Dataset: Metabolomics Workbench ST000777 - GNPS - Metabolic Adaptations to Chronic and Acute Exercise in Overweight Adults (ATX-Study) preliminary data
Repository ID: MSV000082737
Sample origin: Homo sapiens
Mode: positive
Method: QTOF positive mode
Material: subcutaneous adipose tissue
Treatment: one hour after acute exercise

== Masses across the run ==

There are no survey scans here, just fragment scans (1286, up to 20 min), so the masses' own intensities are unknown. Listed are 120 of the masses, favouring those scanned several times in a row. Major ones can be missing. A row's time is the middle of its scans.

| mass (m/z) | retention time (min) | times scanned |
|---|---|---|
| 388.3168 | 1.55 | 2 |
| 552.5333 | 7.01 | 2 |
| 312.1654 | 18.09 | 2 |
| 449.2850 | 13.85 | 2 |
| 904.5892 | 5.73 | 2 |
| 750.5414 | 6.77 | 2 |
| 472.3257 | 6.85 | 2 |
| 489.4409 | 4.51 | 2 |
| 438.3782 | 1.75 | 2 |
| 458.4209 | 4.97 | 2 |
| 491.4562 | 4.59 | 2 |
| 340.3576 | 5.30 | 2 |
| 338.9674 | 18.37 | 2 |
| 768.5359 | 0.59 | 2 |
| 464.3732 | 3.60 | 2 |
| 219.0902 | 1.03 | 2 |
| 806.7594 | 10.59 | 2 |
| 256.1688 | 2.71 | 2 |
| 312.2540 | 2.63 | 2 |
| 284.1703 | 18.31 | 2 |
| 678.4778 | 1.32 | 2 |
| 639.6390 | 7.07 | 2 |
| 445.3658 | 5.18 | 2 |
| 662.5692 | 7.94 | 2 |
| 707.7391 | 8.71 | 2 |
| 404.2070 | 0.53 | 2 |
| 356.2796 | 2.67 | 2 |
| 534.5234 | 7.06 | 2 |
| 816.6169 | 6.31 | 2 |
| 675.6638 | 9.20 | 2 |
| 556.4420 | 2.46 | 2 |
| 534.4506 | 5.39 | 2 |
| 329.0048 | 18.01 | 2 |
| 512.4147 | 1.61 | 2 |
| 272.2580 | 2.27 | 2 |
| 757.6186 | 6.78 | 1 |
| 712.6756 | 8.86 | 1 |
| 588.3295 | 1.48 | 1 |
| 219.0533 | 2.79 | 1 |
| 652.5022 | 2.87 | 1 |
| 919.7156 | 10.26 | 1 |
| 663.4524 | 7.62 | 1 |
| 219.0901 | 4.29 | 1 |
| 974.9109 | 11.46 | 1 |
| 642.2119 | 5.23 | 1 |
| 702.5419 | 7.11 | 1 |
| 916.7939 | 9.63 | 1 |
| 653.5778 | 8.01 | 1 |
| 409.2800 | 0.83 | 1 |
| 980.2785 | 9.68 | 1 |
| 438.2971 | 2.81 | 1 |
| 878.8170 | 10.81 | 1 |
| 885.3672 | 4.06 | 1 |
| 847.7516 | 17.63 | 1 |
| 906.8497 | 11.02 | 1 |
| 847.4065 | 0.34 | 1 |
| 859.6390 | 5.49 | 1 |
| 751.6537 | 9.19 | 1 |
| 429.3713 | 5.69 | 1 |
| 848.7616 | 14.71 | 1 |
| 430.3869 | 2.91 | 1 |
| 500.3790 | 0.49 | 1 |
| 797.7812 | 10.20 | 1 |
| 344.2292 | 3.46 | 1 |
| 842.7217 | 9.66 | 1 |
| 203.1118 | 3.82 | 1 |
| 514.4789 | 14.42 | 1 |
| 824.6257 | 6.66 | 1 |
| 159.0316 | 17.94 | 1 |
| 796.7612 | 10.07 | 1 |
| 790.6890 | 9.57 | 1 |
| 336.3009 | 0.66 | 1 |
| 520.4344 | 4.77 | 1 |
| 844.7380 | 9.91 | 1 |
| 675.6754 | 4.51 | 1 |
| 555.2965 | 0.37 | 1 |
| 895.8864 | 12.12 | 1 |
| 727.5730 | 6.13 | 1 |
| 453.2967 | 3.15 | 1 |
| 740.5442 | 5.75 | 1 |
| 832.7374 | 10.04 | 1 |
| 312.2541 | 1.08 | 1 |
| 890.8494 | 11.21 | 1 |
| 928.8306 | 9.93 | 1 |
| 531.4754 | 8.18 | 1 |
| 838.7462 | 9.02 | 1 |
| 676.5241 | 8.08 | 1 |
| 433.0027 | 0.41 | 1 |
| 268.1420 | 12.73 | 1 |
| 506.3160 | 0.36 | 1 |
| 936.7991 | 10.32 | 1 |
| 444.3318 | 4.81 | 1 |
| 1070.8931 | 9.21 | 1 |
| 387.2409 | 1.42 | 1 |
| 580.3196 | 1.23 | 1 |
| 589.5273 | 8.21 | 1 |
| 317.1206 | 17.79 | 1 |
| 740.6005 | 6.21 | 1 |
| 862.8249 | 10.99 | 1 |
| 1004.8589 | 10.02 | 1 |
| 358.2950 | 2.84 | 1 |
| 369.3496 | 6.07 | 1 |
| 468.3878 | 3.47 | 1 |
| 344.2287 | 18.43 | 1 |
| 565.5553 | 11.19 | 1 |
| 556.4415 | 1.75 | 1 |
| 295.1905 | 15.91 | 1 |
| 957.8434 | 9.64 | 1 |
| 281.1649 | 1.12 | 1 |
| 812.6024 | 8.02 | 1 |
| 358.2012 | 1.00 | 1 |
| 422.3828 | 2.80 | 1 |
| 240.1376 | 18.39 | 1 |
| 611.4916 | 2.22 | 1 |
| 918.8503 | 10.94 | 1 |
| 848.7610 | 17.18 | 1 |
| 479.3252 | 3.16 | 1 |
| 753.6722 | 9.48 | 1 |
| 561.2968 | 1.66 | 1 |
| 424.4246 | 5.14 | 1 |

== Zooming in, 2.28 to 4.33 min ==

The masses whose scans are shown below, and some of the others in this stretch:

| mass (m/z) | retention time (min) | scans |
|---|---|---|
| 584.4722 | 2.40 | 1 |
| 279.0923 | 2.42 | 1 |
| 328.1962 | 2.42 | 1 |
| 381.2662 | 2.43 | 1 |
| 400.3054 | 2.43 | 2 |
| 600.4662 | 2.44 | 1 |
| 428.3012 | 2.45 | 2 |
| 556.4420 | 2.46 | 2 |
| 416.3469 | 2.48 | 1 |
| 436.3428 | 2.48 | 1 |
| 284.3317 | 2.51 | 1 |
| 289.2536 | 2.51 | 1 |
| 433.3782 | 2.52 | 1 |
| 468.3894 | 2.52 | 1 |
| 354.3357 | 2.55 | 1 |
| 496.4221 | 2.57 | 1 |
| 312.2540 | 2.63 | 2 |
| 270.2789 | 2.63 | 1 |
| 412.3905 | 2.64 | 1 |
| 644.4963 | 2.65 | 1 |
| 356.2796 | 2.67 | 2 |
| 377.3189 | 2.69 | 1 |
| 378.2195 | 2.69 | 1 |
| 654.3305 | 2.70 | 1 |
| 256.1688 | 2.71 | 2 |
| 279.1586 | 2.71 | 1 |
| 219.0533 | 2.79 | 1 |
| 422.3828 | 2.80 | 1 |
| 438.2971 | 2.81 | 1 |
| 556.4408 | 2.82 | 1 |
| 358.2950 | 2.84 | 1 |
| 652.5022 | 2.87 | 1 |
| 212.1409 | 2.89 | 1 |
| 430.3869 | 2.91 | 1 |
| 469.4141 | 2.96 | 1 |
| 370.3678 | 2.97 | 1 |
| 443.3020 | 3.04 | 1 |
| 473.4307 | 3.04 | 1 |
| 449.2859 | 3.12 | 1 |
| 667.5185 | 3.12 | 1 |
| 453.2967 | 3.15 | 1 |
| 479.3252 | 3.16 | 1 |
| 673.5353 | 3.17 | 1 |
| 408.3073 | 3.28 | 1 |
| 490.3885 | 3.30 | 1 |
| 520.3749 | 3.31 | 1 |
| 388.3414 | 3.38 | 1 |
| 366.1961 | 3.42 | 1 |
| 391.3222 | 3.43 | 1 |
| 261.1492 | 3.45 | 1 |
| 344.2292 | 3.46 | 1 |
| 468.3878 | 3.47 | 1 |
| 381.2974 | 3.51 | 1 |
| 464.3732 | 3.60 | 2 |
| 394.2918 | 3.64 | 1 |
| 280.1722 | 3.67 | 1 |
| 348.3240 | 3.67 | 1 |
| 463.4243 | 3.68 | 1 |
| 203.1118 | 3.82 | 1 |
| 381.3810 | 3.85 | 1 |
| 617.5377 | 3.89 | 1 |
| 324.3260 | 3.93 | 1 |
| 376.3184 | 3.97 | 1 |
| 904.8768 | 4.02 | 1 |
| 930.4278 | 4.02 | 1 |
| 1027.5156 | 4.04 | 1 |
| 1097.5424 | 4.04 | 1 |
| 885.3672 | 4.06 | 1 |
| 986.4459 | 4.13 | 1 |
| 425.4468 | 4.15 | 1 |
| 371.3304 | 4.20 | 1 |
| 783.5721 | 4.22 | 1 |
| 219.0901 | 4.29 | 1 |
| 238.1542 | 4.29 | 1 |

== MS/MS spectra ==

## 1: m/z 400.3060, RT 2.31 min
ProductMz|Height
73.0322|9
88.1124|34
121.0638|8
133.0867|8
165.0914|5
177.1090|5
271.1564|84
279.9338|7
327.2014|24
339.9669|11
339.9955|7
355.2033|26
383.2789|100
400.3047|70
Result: Ion formula probably C22H42NO5+. A better scan would help confirm this.

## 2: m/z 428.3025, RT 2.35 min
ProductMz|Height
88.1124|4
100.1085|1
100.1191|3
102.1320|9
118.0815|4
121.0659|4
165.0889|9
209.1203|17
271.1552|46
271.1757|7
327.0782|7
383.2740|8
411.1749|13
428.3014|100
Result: Low-mass fragments fit 121.0659 C8H9O+, 88.1124 C5H14N+. No confident formula. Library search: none.

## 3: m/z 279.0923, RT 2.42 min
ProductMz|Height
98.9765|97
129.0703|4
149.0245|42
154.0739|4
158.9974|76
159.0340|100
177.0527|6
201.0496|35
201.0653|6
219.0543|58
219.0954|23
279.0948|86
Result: Likely metal adduct ion. Confidence 0.62.

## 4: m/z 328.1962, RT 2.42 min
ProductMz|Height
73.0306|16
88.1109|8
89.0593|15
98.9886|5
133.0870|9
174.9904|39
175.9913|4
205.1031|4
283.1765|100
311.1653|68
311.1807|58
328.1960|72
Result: Ion formula probably C13H30NO8+. A better scan would help confirm this.

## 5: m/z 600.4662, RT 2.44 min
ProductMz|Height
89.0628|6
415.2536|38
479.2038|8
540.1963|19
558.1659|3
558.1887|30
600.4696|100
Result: [M+NH4]+ of C30H62O10; a weak lead is Polidocanol, CCCCCCCCCCCCOCCOCCOCCOCCOCCOCCOCCOCCOCCO or something close to it.

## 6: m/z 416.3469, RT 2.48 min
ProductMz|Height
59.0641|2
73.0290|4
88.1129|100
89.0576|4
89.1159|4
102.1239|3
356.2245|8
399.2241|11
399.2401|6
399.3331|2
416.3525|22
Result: Low-mass fragments fit 88.1129 C5H14N+. Formula candidates: C22H46N3O4+, score 0.17. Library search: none.

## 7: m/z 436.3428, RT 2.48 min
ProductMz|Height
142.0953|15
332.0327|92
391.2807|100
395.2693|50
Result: Ion formula C26H46NO4+; adduct and structure open. A better scan would help confirm this.

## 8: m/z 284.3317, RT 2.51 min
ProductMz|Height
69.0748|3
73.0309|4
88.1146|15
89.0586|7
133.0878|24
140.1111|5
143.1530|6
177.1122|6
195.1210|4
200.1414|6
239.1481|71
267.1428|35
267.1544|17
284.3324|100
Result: Ion formula probably C19H42N+. The call may need more than this one scan.

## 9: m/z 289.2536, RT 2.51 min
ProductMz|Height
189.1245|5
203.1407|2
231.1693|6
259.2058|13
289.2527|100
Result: Ion formula probably C20H33O+. A better scan would help confirm this.

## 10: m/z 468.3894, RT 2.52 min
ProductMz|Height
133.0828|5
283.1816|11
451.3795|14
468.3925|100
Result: Ion formula probably C24H54NO7+. A better scan would help confirm this.

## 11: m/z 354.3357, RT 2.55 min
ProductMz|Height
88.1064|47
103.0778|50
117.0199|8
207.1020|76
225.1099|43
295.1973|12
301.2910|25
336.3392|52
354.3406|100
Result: Ion formula probably C22H44NO2+. A better scan would help confirm this.

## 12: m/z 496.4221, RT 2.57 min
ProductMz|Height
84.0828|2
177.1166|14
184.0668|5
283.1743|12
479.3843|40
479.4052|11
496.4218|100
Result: Ion formula probably C26H58NO7+.

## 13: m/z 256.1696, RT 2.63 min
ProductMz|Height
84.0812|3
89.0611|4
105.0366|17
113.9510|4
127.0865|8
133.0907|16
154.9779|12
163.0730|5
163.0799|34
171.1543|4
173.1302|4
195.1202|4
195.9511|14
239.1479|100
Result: Ion formula probably C17H22NO+. The call may need more than this one scan. Much of the strong signal is not assigned to this ion.

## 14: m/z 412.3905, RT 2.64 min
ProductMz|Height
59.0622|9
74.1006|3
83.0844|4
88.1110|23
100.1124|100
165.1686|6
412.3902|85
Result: Low-mass fragments fit 100.1124 C6H14N+. Formula candidates: C29H50N+, score 0.11. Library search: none.

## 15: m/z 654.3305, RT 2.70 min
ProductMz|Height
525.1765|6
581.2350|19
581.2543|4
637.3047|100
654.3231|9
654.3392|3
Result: Tentatively CC(C)(C)c1ccc(OP2(=O)OCC3(CO2)COP(=O)(Oc2ccc(C(C)(C)C)cc2C(C)(C)C)OC3)c(C(C)(C)C)c1 (C33H50O8P2, [M+NH4]+). A better scan would help confirm this. Confidence 0.55.
Peak formulas, by exact mass: 637.3047 C33H51O8P2+ (NH3 lost); 654.3392 precursor
Possible structures for C33H50O8P2 [M+NH4]+ (probability): CC(C)(C)c1ccc(OP2(=O)OCC3(CO2)COP(=O)(Oc2ccc(C(C)(C)C)cc2C(C)(C)C)OC3)c(C(C)(C)C)c1, p=55%; not listed, p=45%

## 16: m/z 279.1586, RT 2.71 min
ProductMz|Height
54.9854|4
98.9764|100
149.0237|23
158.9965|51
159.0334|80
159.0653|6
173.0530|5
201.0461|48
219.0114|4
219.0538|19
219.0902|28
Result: Probably not a sample metabolite as such: calcium adduct ion, CaC10H27N2O4+. Confidence 0.73.

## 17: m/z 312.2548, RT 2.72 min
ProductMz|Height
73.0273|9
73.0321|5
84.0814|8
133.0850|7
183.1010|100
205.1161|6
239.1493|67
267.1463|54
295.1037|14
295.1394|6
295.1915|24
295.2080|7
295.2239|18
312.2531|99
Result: [M+NH4]+ of C18H30O3; a weak lead is NP-40, CC(C)(C)CC(C)(C)c1ccc(OCCOCCO)cc1 or something close to it.

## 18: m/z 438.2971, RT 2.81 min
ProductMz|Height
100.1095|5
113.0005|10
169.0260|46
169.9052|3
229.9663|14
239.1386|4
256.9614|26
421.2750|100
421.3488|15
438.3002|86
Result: Formula candidates: C21H45NO6P+, score 0.30. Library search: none.

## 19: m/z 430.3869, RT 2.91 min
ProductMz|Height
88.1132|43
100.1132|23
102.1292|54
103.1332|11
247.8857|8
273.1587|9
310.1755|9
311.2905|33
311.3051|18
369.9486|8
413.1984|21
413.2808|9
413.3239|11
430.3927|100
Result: Ion formula probably C25H52NO4+. A better scan would help confirm this.

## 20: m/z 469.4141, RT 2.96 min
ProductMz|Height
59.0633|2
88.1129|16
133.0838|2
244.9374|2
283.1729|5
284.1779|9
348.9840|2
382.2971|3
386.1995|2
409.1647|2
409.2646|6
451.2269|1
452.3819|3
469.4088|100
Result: Low-mass fragments fit 88.1129 C5H14N+. No confident formula. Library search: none.

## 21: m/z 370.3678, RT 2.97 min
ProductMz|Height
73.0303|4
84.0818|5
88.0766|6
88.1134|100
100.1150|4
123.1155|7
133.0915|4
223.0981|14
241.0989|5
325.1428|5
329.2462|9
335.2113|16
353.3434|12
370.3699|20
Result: Ion formula probably C23H48NO2+. Confidence 0.89.
Peak formulas, by exact mass: 84.0818 C5H10N+; 88.0766 C4H10NO+; 88.1134 C5H14N+; 353.3434 C23H45O2+ (NH3 lost); 370.3699 precursor

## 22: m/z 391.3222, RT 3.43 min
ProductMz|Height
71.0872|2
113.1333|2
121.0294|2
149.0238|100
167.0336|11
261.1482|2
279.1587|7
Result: Likely formula C25H42O3 ([M+H]+, ion C25H43O3+).

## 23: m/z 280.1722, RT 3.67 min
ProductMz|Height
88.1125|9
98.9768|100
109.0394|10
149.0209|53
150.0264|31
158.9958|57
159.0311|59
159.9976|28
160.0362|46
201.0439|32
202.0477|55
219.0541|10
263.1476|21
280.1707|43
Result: Neutral losses: NH3 to 263.1476. Low-mass fragments fit 88.1125 C5H14N+. No confident formula. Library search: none.

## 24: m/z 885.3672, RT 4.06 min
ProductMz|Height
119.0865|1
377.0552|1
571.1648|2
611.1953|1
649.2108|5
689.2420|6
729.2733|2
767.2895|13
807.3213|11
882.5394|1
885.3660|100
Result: Neutral losses: C6H6 to 807.3213. Low-mass fragments fit 119.0865 C9H11+. No confident formula. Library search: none.

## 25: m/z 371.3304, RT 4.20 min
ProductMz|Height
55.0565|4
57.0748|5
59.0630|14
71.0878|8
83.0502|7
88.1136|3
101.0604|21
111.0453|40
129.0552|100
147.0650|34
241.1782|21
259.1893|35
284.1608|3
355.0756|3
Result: Low-mass fragments fit 111.0453 C6H7O2+, 101.0604 C5H9O2+, 83.0502 C5H7O+. No confident formula. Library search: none.

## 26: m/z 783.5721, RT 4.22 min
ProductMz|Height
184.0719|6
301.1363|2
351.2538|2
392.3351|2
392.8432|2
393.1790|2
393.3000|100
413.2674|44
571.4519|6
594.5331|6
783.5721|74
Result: Likely formula C46H80O8 ([M+Na]+, ion C46H80NaO8+). Confidence 0.82.
Peak formulas, by exact mass: 571.4519 C31H64NaO7+; 783.5721 precursor

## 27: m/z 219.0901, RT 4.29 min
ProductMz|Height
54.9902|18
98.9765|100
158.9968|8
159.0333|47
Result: Likely metal adduct ion. Confidence 0.71.

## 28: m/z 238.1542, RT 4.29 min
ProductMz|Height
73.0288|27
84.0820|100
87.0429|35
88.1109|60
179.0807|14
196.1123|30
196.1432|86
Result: Neutral losses: C2H2O to 196.1432, C3H9N to 179.0807. Low-mass fragments fit 84.0820 C5H10N+, 73.0288 C3H5O2+. Possible markers: 84.0820 (lysine or pipecolate immonium). No confident formula. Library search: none.

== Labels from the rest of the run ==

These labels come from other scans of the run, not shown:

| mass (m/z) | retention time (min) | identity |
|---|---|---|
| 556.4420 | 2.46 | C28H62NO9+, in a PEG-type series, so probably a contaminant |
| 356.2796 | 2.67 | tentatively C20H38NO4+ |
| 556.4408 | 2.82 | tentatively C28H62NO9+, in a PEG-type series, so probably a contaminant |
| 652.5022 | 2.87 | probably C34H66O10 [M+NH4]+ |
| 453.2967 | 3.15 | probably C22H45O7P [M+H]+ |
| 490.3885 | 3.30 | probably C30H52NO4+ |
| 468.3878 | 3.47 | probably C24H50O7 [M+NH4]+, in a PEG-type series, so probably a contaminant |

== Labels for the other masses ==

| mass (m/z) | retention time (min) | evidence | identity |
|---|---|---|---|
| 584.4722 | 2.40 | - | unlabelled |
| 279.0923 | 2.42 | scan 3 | probably a metal adduct ion |
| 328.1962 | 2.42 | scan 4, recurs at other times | tentatively C13H30NO8+ (perhaps background, or a peak's tail) |
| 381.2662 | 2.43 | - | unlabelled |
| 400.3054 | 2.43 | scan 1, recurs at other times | tentatively C22H42NO5+ (perhaps background, or a peak's tail) |
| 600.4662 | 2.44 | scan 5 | tentatively Polidocanol or an isomer, C30H62O10 [M+NH4]+, usually a lab contaminant |
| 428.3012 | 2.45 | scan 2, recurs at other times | unlabelled (perhaps background, or a peak's tail) |
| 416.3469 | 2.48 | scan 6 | unlabelled |
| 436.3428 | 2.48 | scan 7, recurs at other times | probably C26H46NO4+ (perhaps background, or a peak's tail) |
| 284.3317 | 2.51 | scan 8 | tentatively C19H42N+ |
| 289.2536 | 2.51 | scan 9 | tentatively C20H33O+ |
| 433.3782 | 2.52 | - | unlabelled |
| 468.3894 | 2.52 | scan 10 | tentatively C24H54NO7+ |
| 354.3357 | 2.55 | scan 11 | tentatively C22H44NO2+ |
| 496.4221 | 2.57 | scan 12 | tentatively C26H58NO7+ |
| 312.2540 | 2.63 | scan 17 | tentatively NP-40 or an isomer, C18H30O3 [M+NH4]+, usually a lab contaminant |
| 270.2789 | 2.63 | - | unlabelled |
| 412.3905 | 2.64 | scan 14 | unlabelled |
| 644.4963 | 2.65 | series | likely an ethoxylated polymer, one of a series with steps of C2H4O |
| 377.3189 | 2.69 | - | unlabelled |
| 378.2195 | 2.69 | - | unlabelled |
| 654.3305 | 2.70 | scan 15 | tentatively CC(C)(C)c1ccc(OP2(=O)OCC3(CO2)COP(=O)(Oc2ccc(C(C)(C)C)cc2C(C)(C)C)OC3)c(C(C)(C)C)c1, C33H50O8P2 [M+NH4]+, usually a lab contaminant |
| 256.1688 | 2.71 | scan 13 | tentatively C17H22NO+ (the spectrum may be mixed) |
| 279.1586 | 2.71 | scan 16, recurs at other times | probably a calcium adduct ion (perhaps background, or a peak's tail) |
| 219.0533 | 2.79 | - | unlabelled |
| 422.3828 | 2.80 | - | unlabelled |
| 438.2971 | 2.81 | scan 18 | unlabelled |
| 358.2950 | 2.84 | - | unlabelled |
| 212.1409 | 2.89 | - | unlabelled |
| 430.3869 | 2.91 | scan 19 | tentatively C25H52NO4+ |
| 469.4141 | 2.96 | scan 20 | unlabelled |
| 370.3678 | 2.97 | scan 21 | tentatively C23H48NO2+ |
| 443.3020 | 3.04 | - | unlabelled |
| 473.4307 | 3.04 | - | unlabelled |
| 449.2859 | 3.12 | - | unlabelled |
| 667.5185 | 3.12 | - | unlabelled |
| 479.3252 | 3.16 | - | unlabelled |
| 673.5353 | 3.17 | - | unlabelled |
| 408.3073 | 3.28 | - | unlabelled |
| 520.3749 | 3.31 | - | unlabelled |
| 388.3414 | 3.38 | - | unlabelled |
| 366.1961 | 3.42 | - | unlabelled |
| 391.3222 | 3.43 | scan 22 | probably C25H42O3 [M+H]+ |
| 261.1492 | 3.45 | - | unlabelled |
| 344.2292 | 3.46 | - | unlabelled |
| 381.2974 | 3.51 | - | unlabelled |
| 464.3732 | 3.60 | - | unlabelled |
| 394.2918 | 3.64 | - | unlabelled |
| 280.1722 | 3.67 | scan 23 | unlabelled |
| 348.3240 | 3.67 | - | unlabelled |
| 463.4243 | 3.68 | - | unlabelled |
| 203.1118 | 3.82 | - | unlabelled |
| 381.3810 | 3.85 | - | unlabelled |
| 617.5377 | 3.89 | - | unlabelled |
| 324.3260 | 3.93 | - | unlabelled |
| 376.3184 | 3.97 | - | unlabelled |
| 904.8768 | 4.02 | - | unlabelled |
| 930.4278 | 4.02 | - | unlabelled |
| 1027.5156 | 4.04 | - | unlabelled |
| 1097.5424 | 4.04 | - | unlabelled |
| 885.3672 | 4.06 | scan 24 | unlabelled |
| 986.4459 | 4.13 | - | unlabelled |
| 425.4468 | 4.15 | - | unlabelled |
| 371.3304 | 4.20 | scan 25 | unlabelled |
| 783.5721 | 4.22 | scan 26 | probably C46H80O8 [M+Na]+ |
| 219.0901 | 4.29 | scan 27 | probably a metal adduct ion |
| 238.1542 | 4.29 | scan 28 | unlabelled |